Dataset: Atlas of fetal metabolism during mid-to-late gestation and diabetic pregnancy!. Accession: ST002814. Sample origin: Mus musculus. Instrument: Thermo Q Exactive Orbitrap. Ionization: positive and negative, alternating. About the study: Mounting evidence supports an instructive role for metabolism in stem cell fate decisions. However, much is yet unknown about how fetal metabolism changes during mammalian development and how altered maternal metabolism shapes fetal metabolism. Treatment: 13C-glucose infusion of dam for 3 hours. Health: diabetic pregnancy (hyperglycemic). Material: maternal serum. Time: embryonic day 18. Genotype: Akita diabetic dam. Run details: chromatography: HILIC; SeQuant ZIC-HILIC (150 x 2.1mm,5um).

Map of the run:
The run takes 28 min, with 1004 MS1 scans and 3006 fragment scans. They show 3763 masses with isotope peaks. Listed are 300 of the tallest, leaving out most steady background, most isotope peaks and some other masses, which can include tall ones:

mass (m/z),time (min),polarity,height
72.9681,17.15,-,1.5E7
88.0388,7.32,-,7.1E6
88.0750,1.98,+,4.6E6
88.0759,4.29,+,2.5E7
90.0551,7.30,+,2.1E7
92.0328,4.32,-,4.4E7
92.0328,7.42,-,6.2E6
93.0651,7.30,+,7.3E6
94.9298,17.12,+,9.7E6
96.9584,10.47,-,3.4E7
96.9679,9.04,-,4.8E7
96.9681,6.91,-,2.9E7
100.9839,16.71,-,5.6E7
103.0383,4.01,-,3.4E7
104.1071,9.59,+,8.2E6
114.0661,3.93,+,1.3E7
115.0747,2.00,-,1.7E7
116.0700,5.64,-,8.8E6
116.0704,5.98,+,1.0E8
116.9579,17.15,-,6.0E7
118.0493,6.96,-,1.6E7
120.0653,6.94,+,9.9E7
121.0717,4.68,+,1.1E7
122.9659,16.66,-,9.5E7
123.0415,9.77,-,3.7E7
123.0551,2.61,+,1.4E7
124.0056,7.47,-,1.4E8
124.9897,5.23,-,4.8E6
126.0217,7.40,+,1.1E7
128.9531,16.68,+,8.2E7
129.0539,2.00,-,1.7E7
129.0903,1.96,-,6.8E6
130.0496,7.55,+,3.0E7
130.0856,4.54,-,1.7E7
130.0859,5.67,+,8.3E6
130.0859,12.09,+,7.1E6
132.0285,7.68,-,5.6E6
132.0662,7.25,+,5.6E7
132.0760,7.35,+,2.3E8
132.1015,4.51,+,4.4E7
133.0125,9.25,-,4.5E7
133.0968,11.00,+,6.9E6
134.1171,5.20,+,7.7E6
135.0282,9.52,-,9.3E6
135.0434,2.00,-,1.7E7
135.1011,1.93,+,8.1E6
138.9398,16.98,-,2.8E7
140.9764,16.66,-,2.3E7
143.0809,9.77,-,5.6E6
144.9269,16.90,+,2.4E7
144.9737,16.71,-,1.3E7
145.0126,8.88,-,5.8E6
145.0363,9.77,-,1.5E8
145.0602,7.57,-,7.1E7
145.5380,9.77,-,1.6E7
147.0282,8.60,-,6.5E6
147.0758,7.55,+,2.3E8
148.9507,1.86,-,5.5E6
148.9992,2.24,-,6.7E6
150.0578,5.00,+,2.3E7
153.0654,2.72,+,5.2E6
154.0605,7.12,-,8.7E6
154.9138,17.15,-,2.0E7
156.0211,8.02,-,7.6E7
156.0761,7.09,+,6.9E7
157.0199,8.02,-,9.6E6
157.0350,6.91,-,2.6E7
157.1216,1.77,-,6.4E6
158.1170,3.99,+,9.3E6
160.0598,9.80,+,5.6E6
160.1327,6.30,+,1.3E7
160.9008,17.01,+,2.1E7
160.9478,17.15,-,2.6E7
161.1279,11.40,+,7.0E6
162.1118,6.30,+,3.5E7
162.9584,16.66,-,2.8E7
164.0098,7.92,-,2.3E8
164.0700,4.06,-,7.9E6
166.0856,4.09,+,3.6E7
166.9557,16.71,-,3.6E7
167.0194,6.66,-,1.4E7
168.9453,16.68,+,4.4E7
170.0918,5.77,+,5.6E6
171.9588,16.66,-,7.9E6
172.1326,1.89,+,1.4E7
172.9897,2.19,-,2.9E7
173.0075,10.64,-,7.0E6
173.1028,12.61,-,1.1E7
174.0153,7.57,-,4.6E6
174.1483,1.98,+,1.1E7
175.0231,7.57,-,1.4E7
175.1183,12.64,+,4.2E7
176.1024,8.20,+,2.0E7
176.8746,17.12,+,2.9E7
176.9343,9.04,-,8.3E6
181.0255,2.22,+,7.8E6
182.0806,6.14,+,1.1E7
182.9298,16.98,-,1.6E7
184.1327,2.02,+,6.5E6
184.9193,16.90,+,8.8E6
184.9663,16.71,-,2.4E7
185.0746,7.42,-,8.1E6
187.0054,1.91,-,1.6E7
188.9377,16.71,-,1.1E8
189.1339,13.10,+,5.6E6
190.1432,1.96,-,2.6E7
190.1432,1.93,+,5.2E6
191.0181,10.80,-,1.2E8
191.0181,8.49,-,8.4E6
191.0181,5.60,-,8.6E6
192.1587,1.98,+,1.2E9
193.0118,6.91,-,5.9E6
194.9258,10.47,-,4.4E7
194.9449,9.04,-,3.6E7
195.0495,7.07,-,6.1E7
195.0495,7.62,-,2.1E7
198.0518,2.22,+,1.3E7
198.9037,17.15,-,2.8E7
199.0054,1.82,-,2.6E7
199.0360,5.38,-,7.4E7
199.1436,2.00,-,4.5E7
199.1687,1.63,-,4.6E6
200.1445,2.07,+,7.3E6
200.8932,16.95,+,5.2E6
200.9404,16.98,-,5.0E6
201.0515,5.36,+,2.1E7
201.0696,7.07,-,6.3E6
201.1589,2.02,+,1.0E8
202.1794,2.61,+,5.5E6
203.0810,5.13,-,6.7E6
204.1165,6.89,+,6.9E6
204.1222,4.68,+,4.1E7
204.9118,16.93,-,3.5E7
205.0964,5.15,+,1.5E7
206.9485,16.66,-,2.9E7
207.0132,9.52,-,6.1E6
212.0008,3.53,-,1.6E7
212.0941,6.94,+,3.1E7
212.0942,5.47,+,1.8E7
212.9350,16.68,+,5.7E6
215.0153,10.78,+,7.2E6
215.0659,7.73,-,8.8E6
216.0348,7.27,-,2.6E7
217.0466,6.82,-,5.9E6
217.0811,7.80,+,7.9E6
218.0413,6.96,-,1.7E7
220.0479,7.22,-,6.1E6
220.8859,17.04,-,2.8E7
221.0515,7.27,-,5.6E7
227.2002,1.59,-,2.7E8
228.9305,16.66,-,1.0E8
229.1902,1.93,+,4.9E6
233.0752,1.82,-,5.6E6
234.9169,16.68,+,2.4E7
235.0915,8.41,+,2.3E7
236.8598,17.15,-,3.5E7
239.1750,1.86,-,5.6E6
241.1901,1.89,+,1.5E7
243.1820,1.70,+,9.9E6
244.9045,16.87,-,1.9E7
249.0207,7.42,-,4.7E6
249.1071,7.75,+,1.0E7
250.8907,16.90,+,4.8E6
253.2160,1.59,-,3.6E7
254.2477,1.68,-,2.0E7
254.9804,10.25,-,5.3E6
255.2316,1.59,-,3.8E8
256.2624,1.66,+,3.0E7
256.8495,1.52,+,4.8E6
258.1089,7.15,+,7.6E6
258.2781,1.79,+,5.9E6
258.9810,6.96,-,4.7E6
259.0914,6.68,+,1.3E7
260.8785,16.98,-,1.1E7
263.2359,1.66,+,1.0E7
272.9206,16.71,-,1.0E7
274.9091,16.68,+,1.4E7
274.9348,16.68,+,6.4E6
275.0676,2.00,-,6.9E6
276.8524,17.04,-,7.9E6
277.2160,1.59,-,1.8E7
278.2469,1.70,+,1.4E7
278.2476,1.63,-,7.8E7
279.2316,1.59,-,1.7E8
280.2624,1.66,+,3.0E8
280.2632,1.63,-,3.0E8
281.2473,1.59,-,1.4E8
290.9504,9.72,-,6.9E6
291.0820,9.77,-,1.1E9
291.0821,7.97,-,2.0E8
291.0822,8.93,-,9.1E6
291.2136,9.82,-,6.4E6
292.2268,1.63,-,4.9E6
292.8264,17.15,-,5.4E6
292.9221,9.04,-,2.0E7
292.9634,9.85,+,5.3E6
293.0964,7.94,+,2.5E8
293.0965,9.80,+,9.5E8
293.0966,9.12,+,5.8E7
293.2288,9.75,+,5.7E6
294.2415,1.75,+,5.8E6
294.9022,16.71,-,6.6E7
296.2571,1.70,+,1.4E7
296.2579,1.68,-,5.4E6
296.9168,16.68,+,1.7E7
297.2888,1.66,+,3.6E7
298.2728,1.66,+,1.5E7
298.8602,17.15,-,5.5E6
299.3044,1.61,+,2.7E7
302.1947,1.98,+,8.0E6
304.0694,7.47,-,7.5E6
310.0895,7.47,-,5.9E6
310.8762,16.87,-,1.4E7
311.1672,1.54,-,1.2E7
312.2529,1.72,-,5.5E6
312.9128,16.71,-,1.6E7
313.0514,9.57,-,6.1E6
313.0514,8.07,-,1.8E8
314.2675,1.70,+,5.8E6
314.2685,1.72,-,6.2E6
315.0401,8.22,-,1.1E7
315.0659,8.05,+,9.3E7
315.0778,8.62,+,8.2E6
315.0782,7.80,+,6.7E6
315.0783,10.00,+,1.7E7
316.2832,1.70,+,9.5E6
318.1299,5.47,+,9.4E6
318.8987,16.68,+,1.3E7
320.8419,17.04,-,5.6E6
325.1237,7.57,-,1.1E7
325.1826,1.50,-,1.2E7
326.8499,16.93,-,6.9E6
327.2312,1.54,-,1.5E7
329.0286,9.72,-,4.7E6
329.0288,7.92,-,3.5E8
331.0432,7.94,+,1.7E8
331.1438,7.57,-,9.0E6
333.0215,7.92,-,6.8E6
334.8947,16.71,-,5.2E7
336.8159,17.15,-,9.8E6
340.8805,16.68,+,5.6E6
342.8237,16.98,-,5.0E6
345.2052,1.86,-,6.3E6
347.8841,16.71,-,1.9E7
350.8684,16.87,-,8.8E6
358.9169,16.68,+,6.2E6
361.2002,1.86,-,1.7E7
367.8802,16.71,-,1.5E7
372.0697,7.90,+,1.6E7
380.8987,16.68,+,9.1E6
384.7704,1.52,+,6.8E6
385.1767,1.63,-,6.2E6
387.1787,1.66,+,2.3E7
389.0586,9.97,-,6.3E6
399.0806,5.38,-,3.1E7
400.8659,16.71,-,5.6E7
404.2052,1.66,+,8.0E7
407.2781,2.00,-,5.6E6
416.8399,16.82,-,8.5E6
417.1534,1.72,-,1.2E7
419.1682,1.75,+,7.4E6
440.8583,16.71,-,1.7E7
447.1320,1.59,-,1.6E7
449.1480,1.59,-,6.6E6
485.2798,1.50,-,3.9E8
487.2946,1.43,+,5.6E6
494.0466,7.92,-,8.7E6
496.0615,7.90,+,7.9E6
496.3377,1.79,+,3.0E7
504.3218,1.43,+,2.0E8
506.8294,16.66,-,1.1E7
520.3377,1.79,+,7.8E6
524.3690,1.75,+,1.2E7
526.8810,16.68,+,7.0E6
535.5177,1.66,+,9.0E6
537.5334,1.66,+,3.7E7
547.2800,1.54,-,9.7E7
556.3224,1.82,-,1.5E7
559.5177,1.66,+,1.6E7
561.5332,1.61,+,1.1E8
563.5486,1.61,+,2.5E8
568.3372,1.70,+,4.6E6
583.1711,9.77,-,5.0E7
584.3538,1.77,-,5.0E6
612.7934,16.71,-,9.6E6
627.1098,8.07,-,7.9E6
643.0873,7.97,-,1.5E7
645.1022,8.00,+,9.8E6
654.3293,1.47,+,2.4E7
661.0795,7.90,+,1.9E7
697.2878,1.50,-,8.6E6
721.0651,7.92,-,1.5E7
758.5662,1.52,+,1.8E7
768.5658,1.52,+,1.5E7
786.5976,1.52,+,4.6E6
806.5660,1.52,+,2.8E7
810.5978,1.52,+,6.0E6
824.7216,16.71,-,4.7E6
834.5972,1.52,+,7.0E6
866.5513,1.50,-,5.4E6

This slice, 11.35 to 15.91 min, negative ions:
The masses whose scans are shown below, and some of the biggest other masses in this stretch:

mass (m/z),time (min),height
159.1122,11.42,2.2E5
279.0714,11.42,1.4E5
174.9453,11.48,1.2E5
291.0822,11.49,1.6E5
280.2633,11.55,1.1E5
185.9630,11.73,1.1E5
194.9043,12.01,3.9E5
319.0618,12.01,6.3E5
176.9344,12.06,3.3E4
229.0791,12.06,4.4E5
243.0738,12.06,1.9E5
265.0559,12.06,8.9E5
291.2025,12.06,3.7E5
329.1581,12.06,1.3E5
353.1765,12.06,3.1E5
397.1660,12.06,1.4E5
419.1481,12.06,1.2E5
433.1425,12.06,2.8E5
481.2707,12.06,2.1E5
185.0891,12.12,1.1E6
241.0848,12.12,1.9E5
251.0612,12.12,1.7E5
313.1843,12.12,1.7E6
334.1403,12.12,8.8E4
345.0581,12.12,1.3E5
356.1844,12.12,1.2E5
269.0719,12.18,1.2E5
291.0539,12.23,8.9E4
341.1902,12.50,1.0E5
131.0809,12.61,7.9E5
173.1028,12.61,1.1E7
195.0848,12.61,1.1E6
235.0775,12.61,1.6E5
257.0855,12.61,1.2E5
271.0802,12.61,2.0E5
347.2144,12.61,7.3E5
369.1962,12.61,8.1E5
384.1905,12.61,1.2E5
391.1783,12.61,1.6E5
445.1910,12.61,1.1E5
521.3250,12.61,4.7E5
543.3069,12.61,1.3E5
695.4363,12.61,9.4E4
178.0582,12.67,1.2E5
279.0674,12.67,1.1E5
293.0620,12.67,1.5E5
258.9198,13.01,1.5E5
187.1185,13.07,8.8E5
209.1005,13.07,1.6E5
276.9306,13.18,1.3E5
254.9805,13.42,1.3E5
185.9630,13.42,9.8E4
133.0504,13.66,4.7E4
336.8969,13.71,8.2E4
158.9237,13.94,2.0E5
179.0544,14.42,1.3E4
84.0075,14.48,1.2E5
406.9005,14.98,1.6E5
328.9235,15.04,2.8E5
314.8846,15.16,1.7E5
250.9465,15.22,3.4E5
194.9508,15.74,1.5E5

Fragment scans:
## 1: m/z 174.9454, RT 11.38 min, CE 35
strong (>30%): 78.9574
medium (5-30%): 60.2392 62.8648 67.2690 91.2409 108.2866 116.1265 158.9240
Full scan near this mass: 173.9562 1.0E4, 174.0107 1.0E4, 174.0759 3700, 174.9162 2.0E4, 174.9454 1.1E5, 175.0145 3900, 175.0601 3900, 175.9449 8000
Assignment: Likely inorganic or metal-containing ion. A better scan would help confirm this. Confidence 0.78.

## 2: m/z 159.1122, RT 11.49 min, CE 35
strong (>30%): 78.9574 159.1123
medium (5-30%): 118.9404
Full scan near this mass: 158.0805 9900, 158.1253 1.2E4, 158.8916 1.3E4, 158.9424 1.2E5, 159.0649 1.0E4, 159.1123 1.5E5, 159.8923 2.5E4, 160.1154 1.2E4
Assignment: Ion formula C7H15N2O2-; adduct and structure open. May be an in-source fragment. Some main peaks are unassigned, so the spectrum may be mixed. The spectrum may be mixed.

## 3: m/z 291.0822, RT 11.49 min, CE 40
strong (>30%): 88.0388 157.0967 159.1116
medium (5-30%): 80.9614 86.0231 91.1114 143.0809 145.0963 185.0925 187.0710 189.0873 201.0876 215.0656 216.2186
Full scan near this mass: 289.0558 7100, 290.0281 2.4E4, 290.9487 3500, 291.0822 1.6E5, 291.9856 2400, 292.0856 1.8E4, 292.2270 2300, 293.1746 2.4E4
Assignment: [M-H]- of C10H16N2O8, probably EDTA, O=C(O)CN(CCN(CC(=O)O)CC(=O)O)CC(=O)O.

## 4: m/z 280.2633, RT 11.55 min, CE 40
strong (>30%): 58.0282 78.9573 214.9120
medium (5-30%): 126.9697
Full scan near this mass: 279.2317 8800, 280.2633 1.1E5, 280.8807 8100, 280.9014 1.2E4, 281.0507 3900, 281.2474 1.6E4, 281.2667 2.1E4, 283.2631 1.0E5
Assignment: Tentative composition C18H34NO-. Some main peaks are unassigned, so the spectrum may be mixed.

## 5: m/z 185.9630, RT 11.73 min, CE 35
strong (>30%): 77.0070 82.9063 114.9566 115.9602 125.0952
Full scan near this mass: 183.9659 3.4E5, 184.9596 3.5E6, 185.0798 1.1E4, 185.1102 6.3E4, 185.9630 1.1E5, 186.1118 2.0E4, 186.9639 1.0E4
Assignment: Likely inorganic or metal-containing ion. Confidence 0.65.

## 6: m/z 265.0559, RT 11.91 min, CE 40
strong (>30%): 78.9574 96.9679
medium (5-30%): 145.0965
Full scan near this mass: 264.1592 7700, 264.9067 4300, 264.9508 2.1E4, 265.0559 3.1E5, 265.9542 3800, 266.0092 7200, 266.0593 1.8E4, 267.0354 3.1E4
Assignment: Likely inorganic or metal-containing ion. Confidence 0.80.

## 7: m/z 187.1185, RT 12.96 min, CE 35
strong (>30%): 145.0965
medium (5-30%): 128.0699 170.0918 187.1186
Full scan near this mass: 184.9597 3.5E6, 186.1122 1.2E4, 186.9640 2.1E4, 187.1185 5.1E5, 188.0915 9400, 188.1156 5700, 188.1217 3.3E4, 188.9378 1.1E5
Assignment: [M-H]- of C7H16N4O2; best candidate, uncertain: Homoarginine, N=C(N)NCCCCC(N)C(=O)O. Some main peaks are unassigned, so the spectrum may be mixed.

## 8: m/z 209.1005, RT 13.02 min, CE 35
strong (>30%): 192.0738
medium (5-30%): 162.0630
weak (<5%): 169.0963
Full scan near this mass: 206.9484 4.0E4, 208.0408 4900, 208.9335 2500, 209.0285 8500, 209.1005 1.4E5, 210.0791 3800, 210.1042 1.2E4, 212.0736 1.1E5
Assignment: Elutes with scan 7, and the two masses fit one molecule, C7H16N4O2, as [M-H]- there and [M+Na-2H]- here. [M+Na-2H]- of C7H16N4O2; best candidate, uncertain: Homoarginine, N=C(N)NCCCCC(N)C(=O)O. Another ion of the same compound would help confirm this. Confidence 0.58.
Peak formulas, by exact mass: m/z 192.0738 C7H11N3NaO2- (loss of NH3)

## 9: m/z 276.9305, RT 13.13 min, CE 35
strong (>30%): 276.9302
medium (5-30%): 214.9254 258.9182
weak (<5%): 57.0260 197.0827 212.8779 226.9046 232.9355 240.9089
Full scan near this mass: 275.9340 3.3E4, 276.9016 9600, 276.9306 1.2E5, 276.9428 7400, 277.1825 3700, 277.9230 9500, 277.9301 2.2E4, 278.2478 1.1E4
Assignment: Likely inorganic or metal-containing ion. Confidence 0.80.

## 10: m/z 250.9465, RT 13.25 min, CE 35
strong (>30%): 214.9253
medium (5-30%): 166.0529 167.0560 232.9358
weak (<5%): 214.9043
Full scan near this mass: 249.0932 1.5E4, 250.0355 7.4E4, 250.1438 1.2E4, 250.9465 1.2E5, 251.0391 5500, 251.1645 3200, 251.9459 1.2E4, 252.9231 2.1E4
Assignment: Likely inorganic or metal-containing ion. Confidence 0.80.

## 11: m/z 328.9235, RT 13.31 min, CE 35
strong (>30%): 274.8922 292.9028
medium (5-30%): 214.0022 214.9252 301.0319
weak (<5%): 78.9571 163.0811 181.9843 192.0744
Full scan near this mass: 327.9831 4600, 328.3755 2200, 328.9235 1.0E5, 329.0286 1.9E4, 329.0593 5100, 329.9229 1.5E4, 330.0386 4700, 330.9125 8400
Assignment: Likely inorganic or metal-containing ion. Confidence 0.80.

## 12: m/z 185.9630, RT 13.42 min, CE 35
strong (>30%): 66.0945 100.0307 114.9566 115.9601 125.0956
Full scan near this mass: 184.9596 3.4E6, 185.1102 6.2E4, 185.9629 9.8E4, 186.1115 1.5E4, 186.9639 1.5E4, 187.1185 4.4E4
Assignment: Likely inorganic or metal-containing ion. A better scan would help confirm this. Confidence 0.78.

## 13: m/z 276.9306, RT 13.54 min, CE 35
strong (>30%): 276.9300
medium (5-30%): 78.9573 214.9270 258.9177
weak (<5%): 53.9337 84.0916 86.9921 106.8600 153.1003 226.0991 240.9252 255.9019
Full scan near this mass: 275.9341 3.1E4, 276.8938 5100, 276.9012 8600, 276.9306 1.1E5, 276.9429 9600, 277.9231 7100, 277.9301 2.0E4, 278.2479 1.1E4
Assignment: Likely inorganic or metal-containing ion. Confidence 0.80.

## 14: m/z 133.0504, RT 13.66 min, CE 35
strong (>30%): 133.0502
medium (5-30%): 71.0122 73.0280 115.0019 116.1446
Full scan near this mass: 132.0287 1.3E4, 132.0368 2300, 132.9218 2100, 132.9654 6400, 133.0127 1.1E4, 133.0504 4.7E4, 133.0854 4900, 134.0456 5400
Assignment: Tentative composition C5H9O4-.

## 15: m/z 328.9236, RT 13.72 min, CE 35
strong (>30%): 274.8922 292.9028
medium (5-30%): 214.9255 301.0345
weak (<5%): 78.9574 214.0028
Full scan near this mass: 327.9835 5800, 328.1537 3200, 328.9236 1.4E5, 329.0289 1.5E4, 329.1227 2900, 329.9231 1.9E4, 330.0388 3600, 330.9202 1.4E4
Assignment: Likely inorganic or metal-containing ion. Confidence 0.80.

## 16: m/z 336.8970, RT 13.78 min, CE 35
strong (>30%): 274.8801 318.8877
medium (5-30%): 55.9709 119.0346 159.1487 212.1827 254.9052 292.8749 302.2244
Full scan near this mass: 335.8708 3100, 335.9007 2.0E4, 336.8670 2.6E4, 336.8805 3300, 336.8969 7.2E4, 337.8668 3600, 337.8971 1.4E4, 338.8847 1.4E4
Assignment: Likely inorganic or metal-containing ion. Confidence 0.80.

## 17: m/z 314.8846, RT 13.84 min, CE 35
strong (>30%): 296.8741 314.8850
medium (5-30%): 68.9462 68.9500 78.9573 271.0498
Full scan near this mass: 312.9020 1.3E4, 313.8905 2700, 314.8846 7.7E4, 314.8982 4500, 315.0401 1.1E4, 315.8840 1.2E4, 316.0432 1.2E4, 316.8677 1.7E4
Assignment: Likely inorganic or metal-containing ion. Confidence 0.65.

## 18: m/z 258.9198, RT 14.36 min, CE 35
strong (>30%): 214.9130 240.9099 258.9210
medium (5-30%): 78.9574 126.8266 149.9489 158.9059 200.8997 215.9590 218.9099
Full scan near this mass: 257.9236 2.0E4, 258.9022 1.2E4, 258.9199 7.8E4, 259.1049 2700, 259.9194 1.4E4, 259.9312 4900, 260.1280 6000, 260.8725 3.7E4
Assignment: Likely inorganic or metal-containing ion. Confidence 0.80.

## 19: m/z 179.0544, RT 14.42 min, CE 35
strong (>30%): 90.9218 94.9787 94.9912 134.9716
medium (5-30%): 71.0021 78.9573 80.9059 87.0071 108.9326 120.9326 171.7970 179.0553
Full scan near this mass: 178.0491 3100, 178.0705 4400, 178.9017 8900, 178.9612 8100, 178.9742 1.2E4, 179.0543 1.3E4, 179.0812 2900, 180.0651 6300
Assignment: Tentative composition C6H11O6-. Another ion of the same compound would help confirm this. Some main peaks are unassigned, so the spectrum may be mixed. The spectrum may be mixed.

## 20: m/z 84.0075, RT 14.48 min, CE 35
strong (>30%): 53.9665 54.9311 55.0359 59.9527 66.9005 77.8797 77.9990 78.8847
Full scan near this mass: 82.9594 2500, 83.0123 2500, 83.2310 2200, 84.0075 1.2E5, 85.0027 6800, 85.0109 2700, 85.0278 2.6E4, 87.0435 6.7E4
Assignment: Likely inorganic or metal-containing ion. Confidence 0.65.

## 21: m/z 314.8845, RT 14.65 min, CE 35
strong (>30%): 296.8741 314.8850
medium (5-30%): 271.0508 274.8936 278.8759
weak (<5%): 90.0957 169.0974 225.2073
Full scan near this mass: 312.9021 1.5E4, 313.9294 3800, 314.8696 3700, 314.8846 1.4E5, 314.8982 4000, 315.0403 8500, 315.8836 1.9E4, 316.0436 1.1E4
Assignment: Likely inorganic or metal-containing ion. A better scan would help confirm this. Confidence 0.78.

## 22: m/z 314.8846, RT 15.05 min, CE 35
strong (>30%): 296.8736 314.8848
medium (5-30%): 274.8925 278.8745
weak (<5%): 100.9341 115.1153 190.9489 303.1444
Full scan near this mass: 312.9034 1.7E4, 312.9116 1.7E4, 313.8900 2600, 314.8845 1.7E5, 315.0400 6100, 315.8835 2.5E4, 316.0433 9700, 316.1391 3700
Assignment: Likely inorganic or metal-containing ion. A better scan would help confirm this. Confidence 0.78.

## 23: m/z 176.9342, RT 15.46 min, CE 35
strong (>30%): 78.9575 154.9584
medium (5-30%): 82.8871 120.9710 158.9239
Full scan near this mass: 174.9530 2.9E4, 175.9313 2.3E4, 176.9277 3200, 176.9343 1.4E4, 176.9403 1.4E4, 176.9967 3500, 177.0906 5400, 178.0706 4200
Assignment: Likely inorganic or metal-containing ion. Confidence 0.80. The spectrum may be mixed.

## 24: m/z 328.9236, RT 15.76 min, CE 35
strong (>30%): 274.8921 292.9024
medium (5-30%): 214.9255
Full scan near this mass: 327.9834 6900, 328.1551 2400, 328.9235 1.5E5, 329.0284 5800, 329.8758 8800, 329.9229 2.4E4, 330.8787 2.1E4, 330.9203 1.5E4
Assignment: Likely inorganic or metal-containing ion. Confidence 0.80.

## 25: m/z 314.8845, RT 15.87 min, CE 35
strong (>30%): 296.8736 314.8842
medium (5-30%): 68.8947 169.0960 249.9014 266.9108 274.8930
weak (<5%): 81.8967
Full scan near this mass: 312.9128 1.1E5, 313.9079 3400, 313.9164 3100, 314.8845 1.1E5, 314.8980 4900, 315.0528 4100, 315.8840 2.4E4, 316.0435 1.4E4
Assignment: Likely inorganic or metal-containing ion. A better scan would help confirm this. Confidence 0.78.

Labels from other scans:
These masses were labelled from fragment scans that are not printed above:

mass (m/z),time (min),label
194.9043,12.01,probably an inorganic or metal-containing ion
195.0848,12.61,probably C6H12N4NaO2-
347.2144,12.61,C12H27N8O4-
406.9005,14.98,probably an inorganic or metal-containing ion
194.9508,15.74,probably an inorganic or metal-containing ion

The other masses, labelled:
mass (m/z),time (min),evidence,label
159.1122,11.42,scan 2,probably C7H15N2O2- (the spectrum may be mixed)
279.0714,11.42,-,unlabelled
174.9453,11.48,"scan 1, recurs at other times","probably an inorganic or metal-containing ion (perhaps background, or a peak's tail)"
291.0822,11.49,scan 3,"likely EDTA, C10H16N2O8 [M-H]-, usually a lab contaminant"
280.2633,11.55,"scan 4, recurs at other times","tentatively C18H34NO- (the spectrum may be mixed) (perhaps background, or a peak's tail)"
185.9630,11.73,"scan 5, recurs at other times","probably an inorganic or metal-containing ion (perhaps background, or a peak's tail)"
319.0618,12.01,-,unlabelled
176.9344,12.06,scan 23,probably an inorganic or metal-containing ion
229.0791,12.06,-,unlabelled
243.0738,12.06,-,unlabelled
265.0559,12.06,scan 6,probably an inorganic or metal-containing ion
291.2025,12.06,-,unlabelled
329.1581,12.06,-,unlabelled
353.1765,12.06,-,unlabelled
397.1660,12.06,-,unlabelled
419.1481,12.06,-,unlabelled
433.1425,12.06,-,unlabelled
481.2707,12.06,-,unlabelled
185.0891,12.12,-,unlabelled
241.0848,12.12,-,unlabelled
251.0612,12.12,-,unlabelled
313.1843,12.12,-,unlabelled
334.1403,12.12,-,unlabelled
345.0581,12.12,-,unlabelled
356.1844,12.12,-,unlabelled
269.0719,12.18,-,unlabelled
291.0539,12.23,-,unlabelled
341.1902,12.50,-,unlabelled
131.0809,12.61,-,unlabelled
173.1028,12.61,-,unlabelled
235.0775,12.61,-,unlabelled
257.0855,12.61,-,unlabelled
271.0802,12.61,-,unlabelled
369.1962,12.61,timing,probably [M+Na-2H]- of the molecule that gives 347.2144 (C12H28N8O4)
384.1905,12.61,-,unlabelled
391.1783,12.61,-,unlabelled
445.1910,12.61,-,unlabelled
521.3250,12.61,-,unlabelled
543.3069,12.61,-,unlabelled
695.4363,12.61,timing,probably [2M-H]- of the molecule that gives 347.2144 (C12H28N8O4)
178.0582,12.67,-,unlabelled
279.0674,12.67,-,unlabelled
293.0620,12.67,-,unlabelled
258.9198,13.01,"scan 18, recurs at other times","probably an inorganic or metal-containing ion (perhaps background, or a peak's tail)"
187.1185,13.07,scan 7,"tentatively Homoarginine, C7H16N4O2 [M-H]- (the spectrum may be mixed)"
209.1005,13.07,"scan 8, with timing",probably [M+Na-2H]- of the molecule that gives 187.1185 (tentatively Homoarginine)
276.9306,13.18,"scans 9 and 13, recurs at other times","probably an inorganic or metal-containing ion (perhaps background, or a peak's tail)"
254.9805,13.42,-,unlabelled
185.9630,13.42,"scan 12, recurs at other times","probably an inorganic or metal-containing ion (perhaps background, or a peak's tail)"
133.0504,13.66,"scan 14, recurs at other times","tentatively C5H9O4- (perhaps background, or a peak's tail)"
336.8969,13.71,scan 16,probably an inorganic or metal-containing ion
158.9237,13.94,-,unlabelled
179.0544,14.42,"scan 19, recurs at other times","tentatively C6H11O6- (the spectrum may be mixed) (perhaps background, or a peak's tail)"
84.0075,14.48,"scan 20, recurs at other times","probably an inorganic or metal-containing ion (perhaps background, or a peak's tail)"
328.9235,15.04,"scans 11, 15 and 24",probably an inorganic or metal-containing ion
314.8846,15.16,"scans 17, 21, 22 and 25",probably an inorganic or metal-containing ion
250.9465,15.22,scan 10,probably an inorganic or metal-containing ion

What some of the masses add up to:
- At 12.61 min, 3 masses probably come from one molecule, C12H28N8O4: 347.2144 [M-H]-, 369.1962 [M+Na-2H]- and 695.4363 [2M-H]-.
- At 13.07 min, 2 masses probably come from one molecule, tentatively Homoarginine (C7H16N4O2): 187.1185 [M-H]- and 209.1005 [M+Na-2H]-.